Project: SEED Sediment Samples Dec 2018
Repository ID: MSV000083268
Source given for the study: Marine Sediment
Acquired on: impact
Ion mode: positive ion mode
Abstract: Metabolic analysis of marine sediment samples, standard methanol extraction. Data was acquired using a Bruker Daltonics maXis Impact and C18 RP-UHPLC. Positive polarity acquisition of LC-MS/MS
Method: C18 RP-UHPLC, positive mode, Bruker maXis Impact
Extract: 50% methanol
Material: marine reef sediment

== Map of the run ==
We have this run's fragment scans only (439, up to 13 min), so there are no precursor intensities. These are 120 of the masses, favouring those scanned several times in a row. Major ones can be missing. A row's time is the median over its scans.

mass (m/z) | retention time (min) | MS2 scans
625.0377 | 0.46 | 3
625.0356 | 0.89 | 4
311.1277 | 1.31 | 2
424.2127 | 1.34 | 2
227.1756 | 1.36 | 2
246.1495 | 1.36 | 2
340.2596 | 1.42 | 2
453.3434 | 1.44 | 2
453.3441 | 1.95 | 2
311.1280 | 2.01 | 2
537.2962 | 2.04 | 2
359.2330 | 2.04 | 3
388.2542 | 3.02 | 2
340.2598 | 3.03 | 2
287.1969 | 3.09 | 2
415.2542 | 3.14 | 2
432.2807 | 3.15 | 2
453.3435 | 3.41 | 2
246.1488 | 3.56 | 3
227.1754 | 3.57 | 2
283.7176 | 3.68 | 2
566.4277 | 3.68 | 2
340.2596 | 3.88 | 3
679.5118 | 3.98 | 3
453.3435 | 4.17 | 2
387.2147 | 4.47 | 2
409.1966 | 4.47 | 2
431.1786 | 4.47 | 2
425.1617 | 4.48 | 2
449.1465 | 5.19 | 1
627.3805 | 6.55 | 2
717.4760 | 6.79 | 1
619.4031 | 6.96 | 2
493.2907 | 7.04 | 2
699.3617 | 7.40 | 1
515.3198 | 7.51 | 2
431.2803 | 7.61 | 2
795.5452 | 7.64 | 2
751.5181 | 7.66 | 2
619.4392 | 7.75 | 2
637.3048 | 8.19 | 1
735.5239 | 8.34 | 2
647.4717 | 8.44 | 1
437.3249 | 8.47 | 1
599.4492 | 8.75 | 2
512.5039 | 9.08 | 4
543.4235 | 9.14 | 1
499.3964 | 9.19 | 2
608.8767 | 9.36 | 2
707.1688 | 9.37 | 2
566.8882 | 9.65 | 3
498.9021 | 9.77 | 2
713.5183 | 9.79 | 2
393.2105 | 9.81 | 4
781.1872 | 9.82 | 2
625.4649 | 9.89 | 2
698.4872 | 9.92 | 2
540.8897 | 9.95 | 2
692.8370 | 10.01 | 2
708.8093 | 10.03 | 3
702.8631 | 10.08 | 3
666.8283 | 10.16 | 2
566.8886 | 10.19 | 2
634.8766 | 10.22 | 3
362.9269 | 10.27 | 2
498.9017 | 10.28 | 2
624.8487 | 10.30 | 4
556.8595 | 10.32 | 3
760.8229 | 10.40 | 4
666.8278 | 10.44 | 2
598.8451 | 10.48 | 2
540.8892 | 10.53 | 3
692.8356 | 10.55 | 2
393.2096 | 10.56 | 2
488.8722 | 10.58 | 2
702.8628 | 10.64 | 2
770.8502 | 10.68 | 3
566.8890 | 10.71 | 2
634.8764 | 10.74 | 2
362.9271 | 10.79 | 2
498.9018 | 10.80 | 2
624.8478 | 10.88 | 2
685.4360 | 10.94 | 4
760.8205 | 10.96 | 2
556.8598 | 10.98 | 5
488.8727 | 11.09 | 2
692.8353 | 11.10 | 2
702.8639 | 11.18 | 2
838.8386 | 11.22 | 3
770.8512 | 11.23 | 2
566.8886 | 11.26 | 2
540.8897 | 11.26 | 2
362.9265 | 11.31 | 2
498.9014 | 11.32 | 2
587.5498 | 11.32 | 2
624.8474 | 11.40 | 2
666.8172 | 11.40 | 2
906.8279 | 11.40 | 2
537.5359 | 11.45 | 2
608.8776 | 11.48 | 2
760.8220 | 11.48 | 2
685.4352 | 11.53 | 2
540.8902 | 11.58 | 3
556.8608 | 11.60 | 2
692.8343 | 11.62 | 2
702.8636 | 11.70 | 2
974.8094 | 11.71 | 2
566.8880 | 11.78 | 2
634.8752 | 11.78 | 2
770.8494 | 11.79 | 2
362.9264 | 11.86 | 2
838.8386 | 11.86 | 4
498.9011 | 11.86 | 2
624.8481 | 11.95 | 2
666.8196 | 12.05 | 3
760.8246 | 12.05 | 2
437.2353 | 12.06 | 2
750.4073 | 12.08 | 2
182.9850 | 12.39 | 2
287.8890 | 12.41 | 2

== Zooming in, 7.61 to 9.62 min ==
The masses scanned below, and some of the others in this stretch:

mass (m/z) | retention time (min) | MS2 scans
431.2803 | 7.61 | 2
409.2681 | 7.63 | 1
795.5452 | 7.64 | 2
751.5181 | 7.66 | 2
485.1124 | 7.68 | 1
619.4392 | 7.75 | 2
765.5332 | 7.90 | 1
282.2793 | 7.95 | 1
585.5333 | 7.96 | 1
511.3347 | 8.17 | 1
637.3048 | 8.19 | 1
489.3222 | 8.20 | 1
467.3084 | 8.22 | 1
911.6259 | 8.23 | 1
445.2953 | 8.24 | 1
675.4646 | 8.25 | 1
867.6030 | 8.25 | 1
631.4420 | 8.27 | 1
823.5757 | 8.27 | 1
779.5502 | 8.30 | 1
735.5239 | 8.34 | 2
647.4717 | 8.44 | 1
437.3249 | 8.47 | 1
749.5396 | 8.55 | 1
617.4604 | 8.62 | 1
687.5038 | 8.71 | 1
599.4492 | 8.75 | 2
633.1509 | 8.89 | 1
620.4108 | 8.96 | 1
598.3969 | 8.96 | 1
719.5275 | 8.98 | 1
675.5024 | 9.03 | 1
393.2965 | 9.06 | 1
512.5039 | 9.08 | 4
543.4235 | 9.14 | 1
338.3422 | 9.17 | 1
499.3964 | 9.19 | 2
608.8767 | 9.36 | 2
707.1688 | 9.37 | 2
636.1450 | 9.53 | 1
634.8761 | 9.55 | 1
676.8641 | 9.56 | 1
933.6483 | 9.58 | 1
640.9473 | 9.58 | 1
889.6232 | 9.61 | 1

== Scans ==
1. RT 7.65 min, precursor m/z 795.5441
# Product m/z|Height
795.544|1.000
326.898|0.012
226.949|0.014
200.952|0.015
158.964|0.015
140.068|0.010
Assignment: Tentative composition C39H80NaO14+. This ion alone may not settle the call.

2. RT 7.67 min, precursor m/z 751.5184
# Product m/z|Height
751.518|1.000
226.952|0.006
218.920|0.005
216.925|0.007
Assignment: The ion is C37H76NaO13+. This ion alone may not settle the call.

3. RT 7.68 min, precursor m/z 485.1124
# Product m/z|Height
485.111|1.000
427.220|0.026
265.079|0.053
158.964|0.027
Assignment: The ion is C23H21F3N2NaO3S+. This ion alone may not settle the call.

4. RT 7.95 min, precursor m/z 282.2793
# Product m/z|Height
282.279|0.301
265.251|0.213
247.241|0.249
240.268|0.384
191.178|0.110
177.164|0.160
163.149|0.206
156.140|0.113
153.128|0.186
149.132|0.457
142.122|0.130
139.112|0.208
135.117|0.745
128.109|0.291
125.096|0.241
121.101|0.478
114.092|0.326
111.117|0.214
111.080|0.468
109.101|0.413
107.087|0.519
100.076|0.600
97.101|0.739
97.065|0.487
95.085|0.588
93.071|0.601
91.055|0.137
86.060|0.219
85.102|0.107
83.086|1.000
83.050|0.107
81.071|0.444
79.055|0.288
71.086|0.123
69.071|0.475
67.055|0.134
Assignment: Tentatively the lipid FA 18:1 amide (C18H35NO, [M+H]+).
Peak assignments:
  m/z 282.279 precursor
  m/z 247.241 C18H31+ (loss of H2O + NH3)
  m/z 240.268 C16H34N+ (loss of C2H2O)
  m/z 153.128 C10H17O+
  m/z 149.132 C11H17+
  m/z 142.122 C8H16NO+
  m/z 139.112 C9H15O+
  m/z 135.117 C10H15+
  m/z 125.096 C8H13O+
  m/z 121.101 C9H13+
  m/z 114.092 C6H12NO+
  m/z 111.117 C8H15+
  m/z 111.080 C7H11O+
  m/z 109.101 C8H13+
  m/z 100.076 C5H10NO+
  m/z 97.101 C7H13+
  m/z 97.065 C6H9O+
  m/z 95.085 C7H11+
  m/z 93.071 C7H9+
  m/z 91.055 C7H7+
  m/z 86.060 C4H8NO+
  m/z 83.086 C6H11+
  m/z 83.050 C5H7O+
  m/z 81.071 C6H9+
  m/z 79.055 C6H7+
  m/z 71.086 C5H11+
  m/z 69.071 C5H9+

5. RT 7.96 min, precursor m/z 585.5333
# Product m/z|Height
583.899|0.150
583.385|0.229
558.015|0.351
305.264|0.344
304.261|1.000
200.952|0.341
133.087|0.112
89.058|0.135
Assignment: Comes out with scan 4, and the two masses fit one molecule, C18H35NO, as [M+H]+ there and [2M+Na]+ here. So this ion is probably C36H70N2NaO2+.

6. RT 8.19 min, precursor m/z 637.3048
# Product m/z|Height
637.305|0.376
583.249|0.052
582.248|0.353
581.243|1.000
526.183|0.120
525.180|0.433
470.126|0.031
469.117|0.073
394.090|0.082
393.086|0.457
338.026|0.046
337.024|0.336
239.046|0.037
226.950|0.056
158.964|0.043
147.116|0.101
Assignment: Tentative composition C33H51O8P2+.
Structure candidates for C33H50O8P2 [M+H]+, most likely first:
  CC(C)(C)c1ccc(OP2(=O)OCC3(CO2)COP(=O)(Oc2ccc(C(C)(C)C)cc2C(C)(C)C)OC3)c(C(C)(C)C)c1 (0.47)
  other (0.53)
Peak assignments:
  m/z 637.305 precursor
  m/z 581.243 C29H43O8P2+ (loss of C4H8)
  m/z 525.180 C25H35O8P2+
  m/z 469.117 C21H27O8P2+
  m/z 393.086 C15H23O8P2+
  m/z 337.024 C11H15O8P2+
  m/z 147.116 C11H15+

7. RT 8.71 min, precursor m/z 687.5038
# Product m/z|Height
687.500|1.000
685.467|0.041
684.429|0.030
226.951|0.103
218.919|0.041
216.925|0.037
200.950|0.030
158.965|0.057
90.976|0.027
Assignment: Likely inorganic or metal-containing ion.

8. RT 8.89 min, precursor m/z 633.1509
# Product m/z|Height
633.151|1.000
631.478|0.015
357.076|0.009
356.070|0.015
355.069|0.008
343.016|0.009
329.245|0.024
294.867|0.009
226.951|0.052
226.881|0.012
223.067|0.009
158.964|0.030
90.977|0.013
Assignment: Tentative composition C33H31Cl2N4O3S+. This scan alone may not settle the call.

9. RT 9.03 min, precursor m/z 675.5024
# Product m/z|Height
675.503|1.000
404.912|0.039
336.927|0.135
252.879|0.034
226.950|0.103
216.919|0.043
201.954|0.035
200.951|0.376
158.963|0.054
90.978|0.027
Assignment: Likely inorganic or metal-containing ion.

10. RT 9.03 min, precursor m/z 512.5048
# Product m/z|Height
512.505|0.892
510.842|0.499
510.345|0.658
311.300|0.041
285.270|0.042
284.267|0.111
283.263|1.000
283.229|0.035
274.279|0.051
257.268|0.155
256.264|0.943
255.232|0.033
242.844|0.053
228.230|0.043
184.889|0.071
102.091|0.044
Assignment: The ion is C32H66NO3+. This scan alone may not settle the call.
Peak assignments:
  m/z 512.505 precursor
  m/z 283.263 C18H35O2+
  m/z 256.264 C16H34NO+
  m/z 102.091 C5H12NO+

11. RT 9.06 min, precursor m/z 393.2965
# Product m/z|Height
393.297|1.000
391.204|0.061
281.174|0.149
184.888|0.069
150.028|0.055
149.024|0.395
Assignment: The ion is C22H42NaO4+. This scan alone may not settle the call.

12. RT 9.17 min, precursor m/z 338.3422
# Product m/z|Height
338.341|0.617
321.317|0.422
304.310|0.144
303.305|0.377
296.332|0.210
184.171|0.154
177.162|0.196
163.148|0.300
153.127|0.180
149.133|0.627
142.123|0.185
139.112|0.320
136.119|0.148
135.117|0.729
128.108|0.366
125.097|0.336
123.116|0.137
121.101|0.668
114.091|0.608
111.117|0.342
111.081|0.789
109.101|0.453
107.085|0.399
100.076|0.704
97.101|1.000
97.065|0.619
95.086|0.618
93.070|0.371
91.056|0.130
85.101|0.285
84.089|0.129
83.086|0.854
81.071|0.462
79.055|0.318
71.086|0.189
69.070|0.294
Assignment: Ion C22H44NO+, likely [M+H]+ of C22H43NO; structure open. Likely class: Fatty Acyls.
Peak assignments:
  m/z 338.341 precursor
  m/z 163.148 C12H19+
  m/z 153.127 C10H17O+
  m/z 149.133 C11H17+
  m/z 142.123 C8H16NO+
  m/z 139.112 C9H15O+
  m/z 135.117 C10H15+
  m/z 128.108 C7H14NO+
  m/z 123.116 C9H15+
  m/z 121.101 C9H13+
  m/z 114.091 C6H12NO+
  m/z 111.117 C8H15+
  m/z 111.081 C7H11O+
  m/z 109.101 C8H13+
  m/z 107.085 C8H11+
  m/z 100.076 C5H10NO+
  m/z 97.101 C7H13+
  m/z 97.065 C6H9O+
  m/z 95.086 C7H11+
  m/z 93.070 C7H9+
  m/z 85.101 C6H13+
  m/z 83.086 C6H11+
  m/z 81.071 C6H9+
  m/z 79.055 C6H7+
  m/z 71.086 C5H11+
  m/z 69.070 C5H9+

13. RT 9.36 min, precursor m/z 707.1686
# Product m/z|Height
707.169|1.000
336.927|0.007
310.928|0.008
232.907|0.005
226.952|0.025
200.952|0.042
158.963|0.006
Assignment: Likely siloxane background ion. This scan alone may not settle the call.

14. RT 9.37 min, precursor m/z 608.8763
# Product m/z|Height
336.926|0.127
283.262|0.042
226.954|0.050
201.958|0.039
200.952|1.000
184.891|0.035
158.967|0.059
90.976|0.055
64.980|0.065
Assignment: Likely inorganic or metal-containing ion.

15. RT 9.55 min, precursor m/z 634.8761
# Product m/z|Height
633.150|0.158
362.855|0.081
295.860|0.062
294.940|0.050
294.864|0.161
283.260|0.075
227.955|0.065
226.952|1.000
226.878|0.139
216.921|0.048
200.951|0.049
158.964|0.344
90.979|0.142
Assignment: Likely salt cluster ion.

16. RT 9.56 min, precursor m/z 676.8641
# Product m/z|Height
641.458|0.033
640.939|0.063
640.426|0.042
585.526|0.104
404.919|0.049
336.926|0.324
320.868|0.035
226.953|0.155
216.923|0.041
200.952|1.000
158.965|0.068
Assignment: Likely inorganic or metal-containing ion.

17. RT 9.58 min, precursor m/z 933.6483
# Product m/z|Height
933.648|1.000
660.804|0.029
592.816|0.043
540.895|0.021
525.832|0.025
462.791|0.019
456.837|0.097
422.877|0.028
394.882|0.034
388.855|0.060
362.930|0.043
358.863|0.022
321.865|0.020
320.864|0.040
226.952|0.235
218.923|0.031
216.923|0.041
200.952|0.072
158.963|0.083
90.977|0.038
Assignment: Tentative composition C48H94NaO15+. This ion alone may not settle the call.

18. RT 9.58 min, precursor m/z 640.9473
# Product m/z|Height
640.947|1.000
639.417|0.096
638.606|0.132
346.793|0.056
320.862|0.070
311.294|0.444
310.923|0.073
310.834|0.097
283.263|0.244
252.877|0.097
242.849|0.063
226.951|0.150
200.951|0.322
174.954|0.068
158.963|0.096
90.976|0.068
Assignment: Likely inorganic or metal-containing ion.

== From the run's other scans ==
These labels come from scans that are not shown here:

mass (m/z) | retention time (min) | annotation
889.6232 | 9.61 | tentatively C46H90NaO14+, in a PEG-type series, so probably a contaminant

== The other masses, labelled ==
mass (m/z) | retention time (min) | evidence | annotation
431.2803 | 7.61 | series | likely an ethoxylated polymer, in a series 44.026 Da apart in neutral mass
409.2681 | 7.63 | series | likely an ethoxylated polymer, in a series 44.026 Da apart in neutral mass
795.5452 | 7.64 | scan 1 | tentatively C39H80NaO14+
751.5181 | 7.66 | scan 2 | probably C37H76NaO13+
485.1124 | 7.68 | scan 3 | probably C23H21F3N2NaO3S+
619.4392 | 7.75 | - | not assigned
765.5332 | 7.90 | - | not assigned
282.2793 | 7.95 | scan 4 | tentatively FA 18:1 amide, C18H35NO [M+H]+, usually a lab contaminant
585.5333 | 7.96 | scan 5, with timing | probably [2M+Na]+ of the molecule that gives 282.2793 (tentatively FA 18:1 amide), usually a lab contaminant
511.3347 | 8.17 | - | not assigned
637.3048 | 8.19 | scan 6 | tentatively C33H51O8P2+
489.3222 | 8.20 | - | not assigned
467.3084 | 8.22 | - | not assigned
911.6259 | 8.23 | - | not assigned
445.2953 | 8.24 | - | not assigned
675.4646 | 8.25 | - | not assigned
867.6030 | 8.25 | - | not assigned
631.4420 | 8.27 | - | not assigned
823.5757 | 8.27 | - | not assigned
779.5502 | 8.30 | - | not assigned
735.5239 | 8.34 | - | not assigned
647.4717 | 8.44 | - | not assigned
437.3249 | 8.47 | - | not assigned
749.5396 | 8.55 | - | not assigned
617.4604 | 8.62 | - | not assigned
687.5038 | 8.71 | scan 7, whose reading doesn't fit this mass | not assigned
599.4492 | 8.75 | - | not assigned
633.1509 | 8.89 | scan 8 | tentatively C33H31Cl2N4O3S+
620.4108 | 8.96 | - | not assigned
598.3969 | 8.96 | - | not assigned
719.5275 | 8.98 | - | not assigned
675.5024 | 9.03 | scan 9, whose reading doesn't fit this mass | not assigned
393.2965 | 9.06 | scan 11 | probably C22H42NaO4+
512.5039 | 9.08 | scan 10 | probably C32H66NO3+
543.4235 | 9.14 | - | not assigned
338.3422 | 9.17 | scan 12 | probably C22H43NO [M+H]+
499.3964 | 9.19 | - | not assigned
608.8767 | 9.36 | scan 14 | probably an inorganic or metal-containing ion
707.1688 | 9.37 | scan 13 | probably a siloxane background ion
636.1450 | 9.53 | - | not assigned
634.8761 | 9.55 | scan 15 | probably a salt cluster ion
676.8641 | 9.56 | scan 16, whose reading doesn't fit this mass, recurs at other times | not assigned (perhaps background, or a peak's tail)
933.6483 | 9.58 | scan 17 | tentatively C48H94NaO15+, in a PEG-type series, so probably a contaminant
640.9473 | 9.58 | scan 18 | probably an inorganic or metal-containing ion

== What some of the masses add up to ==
- At 7.95 min, 2 masses probably come from one molecule, tentatively FA 18:1 amide (C18H35NO), usually a lab contaminant: 282.2793 [M+H]+ and 585.5333 [2M+Na]+.